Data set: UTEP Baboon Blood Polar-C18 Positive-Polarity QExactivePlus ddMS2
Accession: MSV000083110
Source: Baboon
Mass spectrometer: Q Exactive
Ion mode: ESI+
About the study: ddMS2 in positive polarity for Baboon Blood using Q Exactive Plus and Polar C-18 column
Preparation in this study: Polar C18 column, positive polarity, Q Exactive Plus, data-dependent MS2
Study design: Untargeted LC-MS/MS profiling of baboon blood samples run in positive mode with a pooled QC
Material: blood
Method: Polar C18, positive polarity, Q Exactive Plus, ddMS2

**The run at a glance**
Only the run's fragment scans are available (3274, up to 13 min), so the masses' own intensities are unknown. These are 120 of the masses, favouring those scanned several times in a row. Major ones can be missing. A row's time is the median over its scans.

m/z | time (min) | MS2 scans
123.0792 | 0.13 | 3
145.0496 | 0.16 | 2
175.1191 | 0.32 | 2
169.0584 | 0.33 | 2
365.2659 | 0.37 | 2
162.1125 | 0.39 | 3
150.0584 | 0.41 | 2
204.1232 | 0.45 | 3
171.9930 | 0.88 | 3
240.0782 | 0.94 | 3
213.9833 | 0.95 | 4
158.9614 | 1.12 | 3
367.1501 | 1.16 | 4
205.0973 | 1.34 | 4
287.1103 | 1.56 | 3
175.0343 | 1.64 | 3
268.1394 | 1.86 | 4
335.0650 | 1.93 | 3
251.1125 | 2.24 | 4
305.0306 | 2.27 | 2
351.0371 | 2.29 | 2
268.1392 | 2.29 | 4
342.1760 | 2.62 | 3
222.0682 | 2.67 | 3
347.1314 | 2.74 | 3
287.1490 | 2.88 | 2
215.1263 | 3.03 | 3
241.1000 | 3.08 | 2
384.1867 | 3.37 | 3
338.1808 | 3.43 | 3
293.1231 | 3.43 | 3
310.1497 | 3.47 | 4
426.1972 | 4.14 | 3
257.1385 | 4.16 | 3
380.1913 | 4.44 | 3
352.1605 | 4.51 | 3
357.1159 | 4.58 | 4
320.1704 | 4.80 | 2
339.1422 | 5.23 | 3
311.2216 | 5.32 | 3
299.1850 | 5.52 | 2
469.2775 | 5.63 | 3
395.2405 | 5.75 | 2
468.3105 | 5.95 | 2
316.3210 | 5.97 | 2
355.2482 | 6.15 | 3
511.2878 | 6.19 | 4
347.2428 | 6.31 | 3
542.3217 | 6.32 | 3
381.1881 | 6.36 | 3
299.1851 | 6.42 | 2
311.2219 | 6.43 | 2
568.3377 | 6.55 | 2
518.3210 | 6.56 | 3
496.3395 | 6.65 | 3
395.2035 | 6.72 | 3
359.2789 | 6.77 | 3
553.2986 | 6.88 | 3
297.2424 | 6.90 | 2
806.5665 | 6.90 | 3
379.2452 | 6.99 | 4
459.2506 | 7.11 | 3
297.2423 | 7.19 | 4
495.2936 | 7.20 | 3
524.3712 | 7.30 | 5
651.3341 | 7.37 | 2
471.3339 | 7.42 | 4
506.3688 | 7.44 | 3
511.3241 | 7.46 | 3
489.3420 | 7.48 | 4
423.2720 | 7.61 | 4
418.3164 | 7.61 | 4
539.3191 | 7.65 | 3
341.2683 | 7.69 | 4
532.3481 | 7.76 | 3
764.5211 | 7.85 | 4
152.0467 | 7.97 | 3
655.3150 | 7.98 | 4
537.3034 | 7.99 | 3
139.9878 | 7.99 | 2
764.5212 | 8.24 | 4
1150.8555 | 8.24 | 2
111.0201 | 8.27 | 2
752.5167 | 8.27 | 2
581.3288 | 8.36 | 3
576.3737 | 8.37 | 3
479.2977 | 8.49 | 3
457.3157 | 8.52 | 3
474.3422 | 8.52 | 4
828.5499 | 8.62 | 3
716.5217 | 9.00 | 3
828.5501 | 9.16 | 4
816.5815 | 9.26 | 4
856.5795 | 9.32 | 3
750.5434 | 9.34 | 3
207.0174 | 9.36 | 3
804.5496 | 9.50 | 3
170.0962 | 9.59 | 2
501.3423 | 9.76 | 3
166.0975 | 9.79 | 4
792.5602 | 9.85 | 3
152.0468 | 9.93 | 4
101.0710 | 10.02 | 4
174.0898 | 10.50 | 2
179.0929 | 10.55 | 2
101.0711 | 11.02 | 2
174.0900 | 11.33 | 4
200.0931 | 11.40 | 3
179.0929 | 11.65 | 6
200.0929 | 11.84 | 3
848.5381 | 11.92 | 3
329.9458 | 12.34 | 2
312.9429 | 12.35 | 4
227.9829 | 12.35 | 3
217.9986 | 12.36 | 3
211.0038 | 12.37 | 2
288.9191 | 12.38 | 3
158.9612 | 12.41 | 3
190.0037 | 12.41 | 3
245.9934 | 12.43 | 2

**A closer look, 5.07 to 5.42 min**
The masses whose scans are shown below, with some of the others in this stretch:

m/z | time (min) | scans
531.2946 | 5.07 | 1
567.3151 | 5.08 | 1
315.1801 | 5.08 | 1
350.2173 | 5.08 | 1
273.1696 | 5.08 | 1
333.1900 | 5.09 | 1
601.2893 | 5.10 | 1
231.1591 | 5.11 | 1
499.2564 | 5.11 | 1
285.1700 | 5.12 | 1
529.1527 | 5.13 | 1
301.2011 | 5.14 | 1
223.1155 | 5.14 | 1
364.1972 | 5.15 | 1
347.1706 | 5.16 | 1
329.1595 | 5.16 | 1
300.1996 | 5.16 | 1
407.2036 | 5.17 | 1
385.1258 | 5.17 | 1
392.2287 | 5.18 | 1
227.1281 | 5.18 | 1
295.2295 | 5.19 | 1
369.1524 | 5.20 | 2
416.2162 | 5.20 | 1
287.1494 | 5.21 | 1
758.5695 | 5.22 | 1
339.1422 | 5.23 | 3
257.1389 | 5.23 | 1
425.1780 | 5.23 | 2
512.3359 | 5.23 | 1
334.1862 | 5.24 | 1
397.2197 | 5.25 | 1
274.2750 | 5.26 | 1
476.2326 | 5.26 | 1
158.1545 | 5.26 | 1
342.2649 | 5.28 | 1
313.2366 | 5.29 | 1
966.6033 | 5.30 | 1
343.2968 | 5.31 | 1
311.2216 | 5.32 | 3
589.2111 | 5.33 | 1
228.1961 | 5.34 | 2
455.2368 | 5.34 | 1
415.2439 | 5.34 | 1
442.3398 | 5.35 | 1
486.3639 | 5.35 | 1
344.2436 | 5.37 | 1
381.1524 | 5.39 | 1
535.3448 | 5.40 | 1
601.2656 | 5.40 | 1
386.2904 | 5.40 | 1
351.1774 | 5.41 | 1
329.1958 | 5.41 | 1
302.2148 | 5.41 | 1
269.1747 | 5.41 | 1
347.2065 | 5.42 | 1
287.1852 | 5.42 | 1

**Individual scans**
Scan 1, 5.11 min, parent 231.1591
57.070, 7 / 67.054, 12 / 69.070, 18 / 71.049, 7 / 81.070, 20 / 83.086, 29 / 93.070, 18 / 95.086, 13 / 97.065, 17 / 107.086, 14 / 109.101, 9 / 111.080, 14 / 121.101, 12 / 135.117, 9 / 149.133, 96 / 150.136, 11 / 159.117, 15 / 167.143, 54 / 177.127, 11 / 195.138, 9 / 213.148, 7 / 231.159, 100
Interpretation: Composition C12H23O4+; not identified further. (p = 1.00). Likely class: Fatty Acyls. May be an in-source fragment.
Annotated peaks:
- 57.070 C4H9+
- 67.054 C5H7+
- 69.070 C5H9+
- 71.049 C4H7O+
- 81.070 C6H9+
- 83.086 C6H11+
- 93.070 C7H9+
- 95.086 C7H11+
- 97.065 C6H9O+
- 107.086 C8H11+
- 109.101 C8H13+
- 111.080 C7H11O+
- 121.101 C9H13+
- 135.117 C10H15+
- 149.133 C11H17+
- 159.117 C12H15+
- 167.143 C11H19O+ loss of CH2O2 + H2O
- 177.127 C12H17O+ loss of 3 H2O
- 195.138 C12H19O2+ loss of 2 H2O
- 213.148 C12H21O3+ loss of H2O
- 231.159 C12H23O4+ precursor

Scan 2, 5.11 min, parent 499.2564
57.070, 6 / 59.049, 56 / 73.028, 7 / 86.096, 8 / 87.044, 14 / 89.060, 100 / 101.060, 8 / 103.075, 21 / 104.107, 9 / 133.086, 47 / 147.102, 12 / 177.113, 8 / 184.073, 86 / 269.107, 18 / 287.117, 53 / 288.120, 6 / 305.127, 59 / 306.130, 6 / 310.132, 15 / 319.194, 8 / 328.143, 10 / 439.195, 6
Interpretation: Fragments with one fitting formula: 147.102 C7H15O3+, 133.086 C6H13O3+, 104.107 C5H14NO+, 103.075 C5H11O2+, 101.060 C5H9O2+, 89.060 C4H9O2+, 87.044 C4H7O2+, 86.096 C5H12N+, 73.028 C3H5O2+, 59.049 C3H7O+, 57.070 C4H9+.

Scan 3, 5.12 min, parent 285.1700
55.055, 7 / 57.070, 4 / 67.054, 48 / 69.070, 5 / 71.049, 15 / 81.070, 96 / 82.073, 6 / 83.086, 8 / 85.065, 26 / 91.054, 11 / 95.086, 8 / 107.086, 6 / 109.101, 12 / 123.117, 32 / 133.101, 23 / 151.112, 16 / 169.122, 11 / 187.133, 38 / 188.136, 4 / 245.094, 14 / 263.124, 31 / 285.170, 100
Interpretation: Composition C15H25O5+; not identified further. (p = 0.99).
Annotated peaks:
- 55.055 C4H7+
- 57.070 C4H9+
- 67.054 C5H7+
- 69.070 C5H9+
- 71.049 C4H7O+
- 81.070 C6H9+
- 83.086 C6H11+
- 85.065 C5H9O+
- 91.054 C7H7+
- 95.086 C7H11+
- 107.086 C8H11+
- 109.101 C8H13+
- 123.117 C9H15+
- 133.101 C10H13+
- 151.112 C10H15O+
- 169.122 C10H17O2+
- 187.133 C10H19O3+ loss of C5H6O2
- 285.170 C15H25O5+ precursor

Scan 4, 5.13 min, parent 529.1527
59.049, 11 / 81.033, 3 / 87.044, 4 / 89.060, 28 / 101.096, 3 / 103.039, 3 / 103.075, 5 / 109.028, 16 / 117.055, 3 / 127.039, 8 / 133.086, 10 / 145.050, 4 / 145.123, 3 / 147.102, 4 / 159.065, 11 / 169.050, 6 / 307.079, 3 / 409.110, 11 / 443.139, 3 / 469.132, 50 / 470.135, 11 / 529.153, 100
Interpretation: Tentative formulas, best first: C21H30NaO14+ 0.53. The first would be C21H30O14 as [M+Na]+. If C21H30NaO14+: assigned product ions: 469.132 C19H26NaO12+, 443.139 C16H27O14+, 409.110 C17H22NaO10+, 307.079 C13H16NaO7+, 169.050 C8H9O4+, 159.065 C7H11O4+, 147.102 C7H15O3+, 145.123 C8H17O2+, 145.050 C6H9O4+, 133.086 C6H13O3+, 127.039 C6H7O3+, 117.055 C5H9O3+, 109.028 C6H5O2+, 103.075 C5H11O2+, 103.039 C4H7O3+, 101.096 C6H13O+, 89.060 C4H9O2+, 87.044 C4H7O2+, 81.033 C5H5O+, 59.049 C3H7O+. Neutral losses: C2H4O2 to 469.132.

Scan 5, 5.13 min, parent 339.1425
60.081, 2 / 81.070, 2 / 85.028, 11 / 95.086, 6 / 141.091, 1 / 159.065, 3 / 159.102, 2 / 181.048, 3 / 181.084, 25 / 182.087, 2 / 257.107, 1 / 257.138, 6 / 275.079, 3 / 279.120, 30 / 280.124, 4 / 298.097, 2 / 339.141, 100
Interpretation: Ion formula probably C15H24NaO7+. (p = 0.62).
Annotated peaks:
- 81.070 C6H9+
- 85.028 C4H5O2+
- 95.086 C7H11+
- 159.065 C7H11O4+
- 159.102 C8H15O3+
- 181.084 C8H14NaO3+
- 257.138 C13H21O5+ loss of C2H3NaO2
- 279.120 C13H20NaO5+ loss of C2H4O2
- 339.141 C15H24NaO7+ precursor

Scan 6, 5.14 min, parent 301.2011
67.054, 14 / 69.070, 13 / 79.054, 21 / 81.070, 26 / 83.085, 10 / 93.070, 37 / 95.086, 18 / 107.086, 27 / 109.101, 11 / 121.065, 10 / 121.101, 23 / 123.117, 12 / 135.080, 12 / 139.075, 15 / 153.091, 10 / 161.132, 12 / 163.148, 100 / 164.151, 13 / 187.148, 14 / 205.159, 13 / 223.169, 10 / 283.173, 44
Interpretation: C16H29O5+; most likely C16H28O5 as [M+H]+. No structure assigned. (p = 0.92).
Annotated peaks:
- 67.054 C5H7+
- 69.070 C5H9+
- 79.054 C6H7+
- 81.070 C6H9+
- 83.085 C6H11+
- 93.070 C7H9+
- 95.086 C7H11+
- 107.086 C8H11+
- 109.101 C8H13+
- 121.065 C8H9O+
- 121.101 C9H13+
- 123.117 C9H15+
- 135.080 C9H11O+
- 139.075 C8H11O2+
- 153.091 C9H13O2+
- 161.132 C12H17+
- 163.148 C12H19+
- 187.148 C14H19+
- 205.159 C14H21O+
- 223.169 C14H23O2+ loss of C2H6O3

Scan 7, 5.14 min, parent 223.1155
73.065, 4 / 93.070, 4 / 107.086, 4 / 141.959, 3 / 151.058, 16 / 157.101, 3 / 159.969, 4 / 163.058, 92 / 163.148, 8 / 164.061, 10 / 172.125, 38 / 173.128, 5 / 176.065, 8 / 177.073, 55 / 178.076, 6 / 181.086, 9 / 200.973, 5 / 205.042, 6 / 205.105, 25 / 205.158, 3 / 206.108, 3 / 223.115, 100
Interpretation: Ion formula probably C13H19OS+. (p = 0.56).
Annotated peaks:
- 73.065 C4H9O+
- 93.070 C7H9+
- 107.086 C8H11+
- 151.058 C9H11S+ loss of C4H8O
- 163.058 C10H11S+ loss of C3H8O
- 163.148 C12H19+ loss of COS
- 172.125 C13H16+•
- 177.073 C11H13S+ loss of C2H6O
- 205.105 C13H17S+ loss of H2O
- 223.115 C13H19OS+ precursor

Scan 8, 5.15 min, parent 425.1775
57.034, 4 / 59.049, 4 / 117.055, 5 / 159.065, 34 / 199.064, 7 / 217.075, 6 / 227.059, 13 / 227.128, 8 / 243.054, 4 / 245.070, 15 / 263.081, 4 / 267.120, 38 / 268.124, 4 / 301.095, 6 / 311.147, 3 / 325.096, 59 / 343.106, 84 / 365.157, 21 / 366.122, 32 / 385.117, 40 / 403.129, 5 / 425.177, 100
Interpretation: Neutral losses: C2H4O2 to 365.157. Fragments with one fitting formula: 159.065 C7H11O4+, 117.055 C5H9O3+.

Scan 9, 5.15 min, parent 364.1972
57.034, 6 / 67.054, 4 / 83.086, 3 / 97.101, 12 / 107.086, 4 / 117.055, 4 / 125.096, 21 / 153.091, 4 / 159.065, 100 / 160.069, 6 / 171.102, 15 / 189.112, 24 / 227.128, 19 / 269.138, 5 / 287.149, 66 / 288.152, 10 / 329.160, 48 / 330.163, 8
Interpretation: Ion formula probably C16H30NO8+.
Annotated peaks:
- 57.034 C3H5O+
- 67.054 C5H7+
- 97.101 C7H13+
- 117.055 C5H9O3+
- 125.096 C8H13O+
- 153.091 C9H13O2+
- 159.065 C7H11O4+
- 171.102 C9H15O3+
- 189.112 C9H17O4+
- 227.128 C12H19O4+
- 269.138 C14H21O5+
- 287.149 C14H23O6+ loss of C2H7NO2
- 329.160 C16H25O7+ loss of H2O + NH3

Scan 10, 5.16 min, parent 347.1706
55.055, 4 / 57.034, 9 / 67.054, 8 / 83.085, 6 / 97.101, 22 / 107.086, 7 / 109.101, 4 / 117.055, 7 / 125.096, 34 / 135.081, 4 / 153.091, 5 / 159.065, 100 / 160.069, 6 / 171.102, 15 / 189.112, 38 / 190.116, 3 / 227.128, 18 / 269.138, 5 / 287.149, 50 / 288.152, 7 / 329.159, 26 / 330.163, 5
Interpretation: Composition C16H27O8+; not identified further. (p = 0.97).
Annotated peaks:
- 55.055 C4H7+
- 57.034 C3H5O+
- 67.054 C5H7+
- 83.085 C6H11+
- 97.101 C7H13+
- 107.086 C8H11+
- 117.055 C5H9O3+
- 125.096 C8H13O+
- 153.091 C9H13O2+
- 159.065 C7H11O4+
- 171.102 C9H15O3+
- 189.112 C9H17O4+
- 227.128 C12H19O4+
- 269.138 C14H21O5+ loss of C2H6O3
- 287.149 C14H23O6+ loss of C2H4O2
- 329.159 C16H25O7+ loss of H2O

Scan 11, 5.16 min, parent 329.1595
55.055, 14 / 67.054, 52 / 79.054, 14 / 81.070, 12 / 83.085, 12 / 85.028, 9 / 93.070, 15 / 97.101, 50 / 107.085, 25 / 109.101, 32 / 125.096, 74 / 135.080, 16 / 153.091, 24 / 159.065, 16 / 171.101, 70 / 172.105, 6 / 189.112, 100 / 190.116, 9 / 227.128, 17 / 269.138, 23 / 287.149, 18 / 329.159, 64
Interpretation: Composition C16H25O7+; not identified further. Another ion of the same compound would help confirm this. (p = 0.95).
Annotated peaks:
- 55.055 C4H7+
- 67.054 C5H7+
- 79.054 C6H7+
- 81.070 C6H9+
- 83.085 C6H11+
- 85.028 C4H5O2+
- 93.070 C7H9+
- 97.101 C7H13+
- 107.085 C8H11+
- 109.101 C8H13+
- 125.096 C8H13O+
- 135.080 C9H11O+
- 153.091 C9H13O2+
- 159.065 C7H11O4+
- 171.101 C9H15O3+
- 189.112 C9H17O4+
- 227.128 C12H19O4+
- 269.138 C14H21O5+ loss of C2H4O2
- 287.149 C14H23O6+ loss of C2H2O
- 329.159 C16H25O7+ precursor

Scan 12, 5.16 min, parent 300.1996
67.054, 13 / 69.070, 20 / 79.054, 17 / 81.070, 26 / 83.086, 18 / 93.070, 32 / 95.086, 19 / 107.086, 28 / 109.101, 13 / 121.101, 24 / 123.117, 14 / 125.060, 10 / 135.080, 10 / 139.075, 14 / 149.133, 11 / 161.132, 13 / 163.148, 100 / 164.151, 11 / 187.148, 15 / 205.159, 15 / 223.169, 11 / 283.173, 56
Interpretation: Composition C16H30NO2S+; not identified further. (p = 0.93).
Annotated peaks:
- 67.054 C5H7+
- 69.070 C5H9+
- 79.054 C6H7+
- 81.070 C6H9+
- 83.086 C6H11+
- 93.070 C7H9+
- 95.086 C7H11+
- 107.086 C8H11+
- 109.101 C8H13+
- 121.101 C9H13+
- 123.117 C9H15+
- 125.060 C7H9O2+
- 135.080 C9H11O+
- 139.075 C8H11O2+
- 149.133 C11H17+
- 161.132 C12H17+
- 163.148 C12H19+
- 187.148 C14H19+
- 205.159 C14H21O+
- 223.169 C14H23O2+ loss of C2H7NS
- 283.173 C16H27O2S+ loss of NH3

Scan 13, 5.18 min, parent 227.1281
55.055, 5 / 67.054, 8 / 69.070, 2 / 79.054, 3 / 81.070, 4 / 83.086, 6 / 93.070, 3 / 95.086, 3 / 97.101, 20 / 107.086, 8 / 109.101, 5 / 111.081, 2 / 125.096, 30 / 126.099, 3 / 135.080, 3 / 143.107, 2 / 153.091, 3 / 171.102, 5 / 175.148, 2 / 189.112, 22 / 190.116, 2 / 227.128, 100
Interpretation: Composition C12H19O4+; not identified further. (p = 1.00).
Annotated peaks:
- 55.055 C4H7+
- 67.054 C5H7+
- 69.070 C5H9+
- 79.054 C6H7+
- 81.070 C6H9+
- 83.086 C6H11+
- 93.070 C7H9+
- 95.086 C7H11+
- 97.101 C7H13+
- 107.086 C8H11+
- 109.101 C8H13+
- 111.081 C7H11O+
- 125.096 C8H13O+
- 135.080 C9H11O+ loss of C3H8O3
- 143.107 C8H15O2+ loss of C4H4O2
- 153.091 C9H13O2+ loss of C3H6O2
- 171.102 C9H15O3+ loss of C3H4O
- 189.112 C9H17O4+ loss of C3H2
- 227.128 C12H19O4+ precursor

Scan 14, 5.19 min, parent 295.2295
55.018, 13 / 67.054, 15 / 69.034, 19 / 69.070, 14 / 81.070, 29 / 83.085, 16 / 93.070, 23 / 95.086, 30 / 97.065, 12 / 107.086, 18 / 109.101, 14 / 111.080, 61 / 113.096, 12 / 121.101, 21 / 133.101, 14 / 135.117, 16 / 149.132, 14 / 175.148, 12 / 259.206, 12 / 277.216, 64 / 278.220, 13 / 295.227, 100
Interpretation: Ion formula probably C18H31O3+. (p = 0.80).
Annotated peaks:
- 55.018 C3H3O+
- 67.054 C5H7+
- 69.034 C4H5O+
- 69.070 C5H9+
- 81.070 C6H9+
- 83.085 C6H11+
- 93.070 C7H9+
- 95.086 C7H11+
- 97.065 C6H9O+
- 107.086 C8H11+
- 109.101 C8H13+
- 111.080 C7H11O+
- 113.096 C7H13O+
- 121.101 C9H13+
- 133.101 C10H13+
- 135.117 C10H15+
- 149.132 C11H17+
- 175.148 C13H19+
- 259.206 C18H27O+ loss of 2 H2O
- 277.216 C18H29O2+ loss of H2O
- 295.227 C18H31O3+ precursor

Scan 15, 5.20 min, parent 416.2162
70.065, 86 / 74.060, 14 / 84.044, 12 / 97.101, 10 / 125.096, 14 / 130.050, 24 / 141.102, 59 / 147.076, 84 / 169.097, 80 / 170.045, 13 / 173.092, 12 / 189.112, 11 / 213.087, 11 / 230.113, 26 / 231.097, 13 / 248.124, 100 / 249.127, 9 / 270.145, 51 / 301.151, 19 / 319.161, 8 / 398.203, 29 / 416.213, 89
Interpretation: C17H30N5O7+; most likely C17H29N5O7 as [M+H]+. No structure assigned. (p = 0.98). Likely class: Polypeptides.
Annotated peaks:
- 70.065 C4H8N+
- 74.060 C3H8NO+
- 84.044 C4H6NO+
- 97.101 C7H13+
- 125.096 C8H13O+
- 130.050 C5H8NO3+
- 141.102 C7H13N2O+
- 147.076 C5H11N2O3+
- 169.097 C8H13N2O2+
- 170.045 C7H8NO4+
- 173.092 C7H13N2O3+
- 189.112 C9H17O4+
- 213.087 C9H13N2O4+
- 230.113 C9H16N3O4+
- 231.097 C9H15N2O5+
- 248.124 C9H18N3O5+
- 270.145 C12H20N3O4+
- 301.151 C12H21N4O5+
- 319.161 C12H23N4O6+ loss of C5H7NO
- 398.203 C17H28N5O6+ loss of H2O
- 416.213 C17H30N5O7+ precursor
Candidates for C17H29N5O7 [M+H]+, with the chance of each:
- CC(NC(=O)C1CCCN1)C(=O)NC(C(=O)NC(CCC(N)=O)C(=O)O)C(C)O (in silico) (0.19)
- not listed (0.81)

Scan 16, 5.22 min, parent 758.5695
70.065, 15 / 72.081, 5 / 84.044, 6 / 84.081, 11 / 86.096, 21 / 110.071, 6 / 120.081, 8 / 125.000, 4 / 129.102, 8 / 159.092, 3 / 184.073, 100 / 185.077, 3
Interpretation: [M+H]+ of PC 34:2, C42H80NO8P (rule-based lipid annotation).
Annotated peaks:
- 70.065 C4H8N+
- 72.081 C4H10N+
- 84.044 C4H6NO+
- 84.081 C5H10N+
- 86.096 C5H12N+
- 120.081 C8H10N+
- 184.073 C5H15NO4P+

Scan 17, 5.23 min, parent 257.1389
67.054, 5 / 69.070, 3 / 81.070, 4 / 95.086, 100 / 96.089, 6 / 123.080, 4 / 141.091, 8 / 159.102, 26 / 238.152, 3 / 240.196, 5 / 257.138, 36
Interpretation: Ion formula probably C13H21O5+. (p = 0.72).
Annotated peaks:
- 67.054 C5H7+
- 95.086 C7H11+
- 141.091 C8H13O2+
- 159.102 C8H15O3+ loss of C5H6O2
- 257.138 C13H21O5+ precursor

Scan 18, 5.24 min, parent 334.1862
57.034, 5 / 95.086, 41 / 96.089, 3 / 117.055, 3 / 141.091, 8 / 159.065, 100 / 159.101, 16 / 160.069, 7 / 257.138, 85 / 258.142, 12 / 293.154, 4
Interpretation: Ion formula probably C15H28NO7+.
Annotated peaks:
- 57.034 C3H5O+
- 95.086 C7H11+
- 141.091 C8H13O2+
- 159.065 C7H11O4+
- 159.101 C8H15O3+
- 257.138 C13H21O5+ loss of C2H7NO2

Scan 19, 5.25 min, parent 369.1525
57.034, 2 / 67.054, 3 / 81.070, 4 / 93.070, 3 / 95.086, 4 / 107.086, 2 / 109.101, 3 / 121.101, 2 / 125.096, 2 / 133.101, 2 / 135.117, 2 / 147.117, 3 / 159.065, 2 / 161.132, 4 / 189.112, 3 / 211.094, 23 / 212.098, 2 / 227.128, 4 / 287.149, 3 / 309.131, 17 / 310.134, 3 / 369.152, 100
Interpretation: Ion formula probably C16H26NaO8+. (p = 0.56).
Annotated peaks:
- 57.034 C3H5O+
- 67.054 C5H7+
- 81.070 C6H9+
- 93.070 C7H9+
- 95.086 C7H11+
- 107.086 C8H11+
- 109.101 C8H13+
- 121.101 C9H13+
- 125.096 C8H13O+
- 133.101 C10H13+
- 135.117 C10H15+
- 147.117 C11H15+
- 159.065 C7H11O4+
- 161.132 C12H17+
- 189.112 C9H17O4+
- 211.094 C9H16NaO4+
- 227.128 C12H19O4+
- 287.149 C14H23O6+ loss of C2H3NaO2
- 309.131 C14H22NaO6+ loss of C2H4O2
- 369.152 C16H26NaO8+ precursor

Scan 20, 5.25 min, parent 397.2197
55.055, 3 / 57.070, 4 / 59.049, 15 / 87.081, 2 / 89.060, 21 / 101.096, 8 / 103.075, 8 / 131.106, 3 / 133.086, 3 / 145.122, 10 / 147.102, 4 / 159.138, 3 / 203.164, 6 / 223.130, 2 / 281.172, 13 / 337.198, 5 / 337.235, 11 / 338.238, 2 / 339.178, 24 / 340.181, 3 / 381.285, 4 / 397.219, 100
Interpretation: Ion formula probably C19H34NaO7+. (p = 0.56).
Annotated peaks:
- 55.055 C4H7+
- 57.070 C4H9+
- 59.049 C3H7O+
- 87.081 C5H11O+
- 89.060 C4H9O2+
- 101.096 C6H13O+
- 103.075 C5H11O2+
- 131.106 C7H15O2+
- 133.086 C6H13O3+
- 145.122 C8H17O2+
- 147.102 C7H15O3+
- 159.138 C9H19O2+
- 203.164 C11H23O3+
- 223.130 C11H20NaO3+
- 281.172 C14H26NaO4+
- 337.198 C17H30NaO5+ loss of C2H4O2
- 339.178 C16H28NaO6+ loss of C3H6O
- 397.219 C19H34NaO7+ precursor

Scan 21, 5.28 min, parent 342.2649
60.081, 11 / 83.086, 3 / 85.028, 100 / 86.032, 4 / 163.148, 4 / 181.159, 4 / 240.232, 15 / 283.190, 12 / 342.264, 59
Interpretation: acylcarnitine; CAR 12:1; C19H35NO4; [M+H]+.
Annotated peaks:
- 60.081 C3H10N+
- 85.028 C4H5O2+
- 163.148 C12H19+
- 181.159 C12H21O+
- 240.232 C15H30NO+
- 283.190 C16H27O4+ loss of C3H9N
- 342.264 C19H36NO4+ precursor

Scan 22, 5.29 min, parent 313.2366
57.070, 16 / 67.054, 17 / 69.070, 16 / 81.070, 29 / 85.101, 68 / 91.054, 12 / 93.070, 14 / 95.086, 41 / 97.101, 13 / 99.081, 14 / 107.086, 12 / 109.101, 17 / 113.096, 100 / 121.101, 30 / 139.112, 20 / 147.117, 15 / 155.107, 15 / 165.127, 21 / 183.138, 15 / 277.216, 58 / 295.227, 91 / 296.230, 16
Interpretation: Composition C18H33O4+; not identified further. (p = 0.99).
Annotated peaks:
- 57.070 C4H9+
- 67.054 C5H7+
- 69.070 C5H9+
- 81.070 C6H9+
- 85.101 C6H13+
- 91.054 C7H7+
- 93.070 C7H9+
- 95.086 C7H11+
- 97.101 C7H13+
- 99.081 C6H11O+
- 107.086 C8H11+
- 109.101 C8H13+
- 113.096 C7H13O+
- 121.101 C9H13+
- 139.112 C9H15O+
- 147.117 C11H15+
- 155.107 C9H15O2+
- 165.127 C11H17O+
- 183.138 C11H19O2+
- 277.216 C18H29O2+ loss of 2 H2O
- 295.227 C18H31O3+ loss of H2O
Candidates for C18H32O4 [M+H]+, with the chance of each:
- 10,12-dioxooctadecanoic acid, CCCCCCC(=O)CC(=O)CCCCCCCCC(=O)O (0.13)
- not listed (0.87)

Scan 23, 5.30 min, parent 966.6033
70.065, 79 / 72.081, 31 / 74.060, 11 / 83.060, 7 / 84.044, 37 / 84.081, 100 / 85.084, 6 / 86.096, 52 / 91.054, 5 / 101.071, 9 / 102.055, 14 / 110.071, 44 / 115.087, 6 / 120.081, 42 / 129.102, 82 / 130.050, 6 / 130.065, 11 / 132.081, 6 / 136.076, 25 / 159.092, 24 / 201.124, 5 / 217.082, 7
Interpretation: Fragments with one fitting formula: 159.092 C10H11N2+, 136.076 C8H10NO+, 132.081 C9H10N+, 130.065 C9H8N+, 130.050 C5H8NO3+, 129.102 C6H13N2O+, 120.081 C8H10N+, 115.087 C5H11N2O+, 110.071 C5H8N3+, 102.055 C4H8NO2+, 101.071 C4H9N2O+, 91.054 C7H7+, 86.096 C5H12N+, 84.081 C5H10N+, 84.044 C4H6NO+, 83.060 C4H7N2+, 74.060 C3H8NO+, 72.081 C4H10N+, 70.065 C4H8N+.

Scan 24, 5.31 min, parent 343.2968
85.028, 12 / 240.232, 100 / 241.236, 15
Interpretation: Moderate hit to Lauramidopropyl betaine, OC(=O)C[N+](C)(C)CCCNC(=O)CCCCCCCCCCC; C19H39N2O3 as [M]+. The formula is firmer than the structure. The spectrum does not place double bonds or branches. (Organic acids and derivatives > Carboxylic acids and derivatives).
Annotated peaks:
- 240.232 C15H30NO+

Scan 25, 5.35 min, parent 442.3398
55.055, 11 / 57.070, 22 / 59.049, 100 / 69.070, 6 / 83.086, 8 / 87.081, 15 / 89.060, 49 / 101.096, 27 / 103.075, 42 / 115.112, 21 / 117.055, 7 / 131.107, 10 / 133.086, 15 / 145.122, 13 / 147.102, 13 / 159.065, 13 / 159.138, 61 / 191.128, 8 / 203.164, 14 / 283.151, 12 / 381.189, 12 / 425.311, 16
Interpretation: C21H48NO8+; most likely C21H44O8 as [M+NH4]+. No structure assigned. (p = 0.94). Likely class: Organooxygen compounds.
Annotated peaks:
- 55.055 C4H7+
- 57.070 C4H9+
- 59.049 C3H7O+
- 69.070 C5H9+
- 83.086 C6H11+
- 87.081 C5H11O+
- 89.060 C4H9O2+
- 101.096 C6H13O+
- 103.075 C5H11O2+
- 115.112 C7H15O+
- 117.055 C5H9O3+
- 131.107 C7H15O2+
- 133.086 C6H13O3+
- 145.122 C8H17O2+
- 147.102 C7H15O3+
- 159.065 C7H11O4+
- 159.138 C9H19O2+
- 191.128 C9H19O4+
- 203.164 C11H23O3+
- 425.311 C21H45O8+ loss of NH3
Candidates for C21H44O8 [M+NH4]+, with the chance of each:
- CCCCOCCOCCOCCOCCOCCOCCOCCOCCC (in silico) (0.07)
- CCCCOCCOCCOCCOCCOCCOCCOCCOC(C)C (0.05)
- not listed (0.88)

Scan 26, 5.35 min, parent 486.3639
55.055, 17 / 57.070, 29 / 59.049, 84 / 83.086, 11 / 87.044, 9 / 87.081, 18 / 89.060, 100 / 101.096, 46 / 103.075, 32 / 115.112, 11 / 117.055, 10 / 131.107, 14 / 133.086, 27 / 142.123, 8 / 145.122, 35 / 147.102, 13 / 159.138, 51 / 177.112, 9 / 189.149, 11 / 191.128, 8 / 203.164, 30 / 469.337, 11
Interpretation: C23H52NO9+; most likely C23H48O9 as [M+NH4]+. No structure assigned. (p = 0.97). Likely class: Organooxygen compounds.
Annotated peaks:
- 55.055 C4H7+
- 57.070 C4H9+
- 59.049 C3H7O+
- 83.086 C6H11+
- 87.044 C4H7O2+
- 87.081 C5H11O+
- 89.060 C4H9O2+
- 101.096 C6H13O+
- 103.075 C5H11O2+
- 115.112 C7H15O+
- 117.055 C5H9O3+
- 131.107 C7H15O2+
- 133.086 C6H13O3+
- 145.122 C8H17O2+
- 147.102 C7H15O3+
- 159.138 C9H19O2+
- 177.112 C8H17O4+
- 189.149 C10H21O3+
- 191.128 C9H19O4+
- 203.164 C11H23O3+
- 469.337 C23H49O9+ loss of NH3

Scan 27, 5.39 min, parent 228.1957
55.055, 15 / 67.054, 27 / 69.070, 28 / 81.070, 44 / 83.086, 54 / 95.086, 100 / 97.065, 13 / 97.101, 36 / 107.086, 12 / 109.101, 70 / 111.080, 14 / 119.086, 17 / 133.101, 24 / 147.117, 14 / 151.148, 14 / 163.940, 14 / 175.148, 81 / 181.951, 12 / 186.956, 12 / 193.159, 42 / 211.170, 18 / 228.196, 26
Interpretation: Composition C13H26NO2+; not identified further. (p = 1.00). Likely class: Fatty Acyls.
Annotated peaks:
- 55.055 C4H7+
- 67.054 C5H7+
- 69.070 C5H9+
- 81.070 C6H9+
- 83.086 C6H11+
- 95.086 C7H11+
- 97.065 C6H9O+
- 97.101 C7H13+
- 107.086 C8H11+
- 109.101 C8H13+
- 111.080 C7H11O+
- 119.086 C9H11+
- 133.101 C10H13+
- 147.117 C11H15+
- 151.148 C11H19+ loss of C2H7NO2
- 175.148 C13H19+ loss of 2 H2O + NH3
- 193.159 C13H21O+ loss of H2O + NH3
- 211.170 C13H23O2+ loss of NH3
- 228.196 C13H26NO2+ precursor

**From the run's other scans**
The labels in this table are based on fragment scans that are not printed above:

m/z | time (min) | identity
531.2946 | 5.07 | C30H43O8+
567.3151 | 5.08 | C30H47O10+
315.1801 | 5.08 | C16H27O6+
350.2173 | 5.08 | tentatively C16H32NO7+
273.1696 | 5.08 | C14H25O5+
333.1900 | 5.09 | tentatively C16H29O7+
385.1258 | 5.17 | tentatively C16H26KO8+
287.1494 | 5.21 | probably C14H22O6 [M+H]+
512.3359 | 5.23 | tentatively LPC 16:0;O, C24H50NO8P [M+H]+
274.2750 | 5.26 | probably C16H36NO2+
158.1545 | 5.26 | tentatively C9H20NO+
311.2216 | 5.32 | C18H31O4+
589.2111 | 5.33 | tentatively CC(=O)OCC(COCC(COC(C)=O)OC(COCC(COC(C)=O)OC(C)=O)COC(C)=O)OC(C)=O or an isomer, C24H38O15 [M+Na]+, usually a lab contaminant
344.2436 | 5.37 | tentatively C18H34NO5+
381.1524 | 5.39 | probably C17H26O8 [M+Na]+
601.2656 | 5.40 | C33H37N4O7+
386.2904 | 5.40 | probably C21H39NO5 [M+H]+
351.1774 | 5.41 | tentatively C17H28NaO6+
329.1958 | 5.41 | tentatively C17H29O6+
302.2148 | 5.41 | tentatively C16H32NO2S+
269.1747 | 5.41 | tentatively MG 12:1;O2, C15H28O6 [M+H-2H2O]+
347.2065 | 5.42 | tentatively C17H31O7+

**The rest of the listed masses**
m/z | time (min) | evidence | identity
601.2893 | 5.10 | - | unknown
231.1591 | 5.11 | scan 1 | C12H23O4+
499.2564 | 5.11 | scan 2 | unknown
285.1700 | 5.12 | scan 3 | C15H25O5+
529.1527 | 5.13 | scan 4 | unknown
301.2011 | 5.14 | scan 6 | probably C16H28O5 [M+H]+
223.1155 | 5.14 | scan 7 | tentatively C13H19OS+
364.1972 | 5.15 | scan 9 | tentatively C16H30NO8+
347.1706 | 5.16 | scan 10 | C16H27O8+
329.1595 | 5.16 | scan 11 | probably C16H25O7+
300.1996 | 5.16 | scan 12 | C16H30NO2S+
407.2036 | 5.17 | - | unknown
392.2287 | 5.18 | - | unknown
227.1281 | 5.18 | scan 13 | C12H19O4+
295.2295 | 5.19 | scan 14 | tentatively C18H31O3+
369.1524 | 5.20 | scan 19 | tentatively C16H26NaO8+
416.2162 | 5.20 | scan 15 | probably C17H29N5O7 [M+H]+
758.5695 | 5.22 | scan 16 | PC 34:2, C42H80NO8P [M+H]+
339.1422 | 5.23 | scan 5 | tentatively C15H24NaO7+
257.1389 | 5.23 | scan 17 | tentatively C13H21O5+
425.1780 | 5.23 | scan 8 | unknown
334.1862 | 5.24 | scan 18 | tentatively C15H28NO7+
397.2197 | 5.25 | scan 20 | tentatively C19H34NaO7+
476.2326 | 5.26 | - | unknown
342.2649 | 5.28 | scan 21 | CAR 12:1, C19H35NO4 [M+H]+
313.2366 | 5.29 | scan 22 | C18H33O4+
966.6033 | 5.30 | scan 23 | unknown
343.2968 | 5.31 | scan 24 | tentatively Lauramidopropyl betaine or an isomer, C19H39N2O3 [M]+, usually a lab contaminant
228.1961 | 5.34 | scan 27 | C13H26NO2+
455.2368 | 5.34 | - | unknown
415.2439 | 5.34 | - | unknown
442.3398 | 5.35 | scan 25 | probably C21H44O8 [M+NH4]+
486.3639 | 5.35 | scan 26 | probably C23H48O9 [M+NH4]+
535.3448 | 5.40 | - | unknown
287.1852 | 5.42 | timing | probably [M+H-H2O]+ of the molecule that gives 269.1747 (tentatively MG 12:1;O2)

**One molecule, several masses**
- At 5.41 min, 2 masses probably come from one molecule, tentatively MG 12:1;O2 (C15H28O6): 269.1747 [M+H-2H2O]+ and 287.1852 [M+H-H2O]+.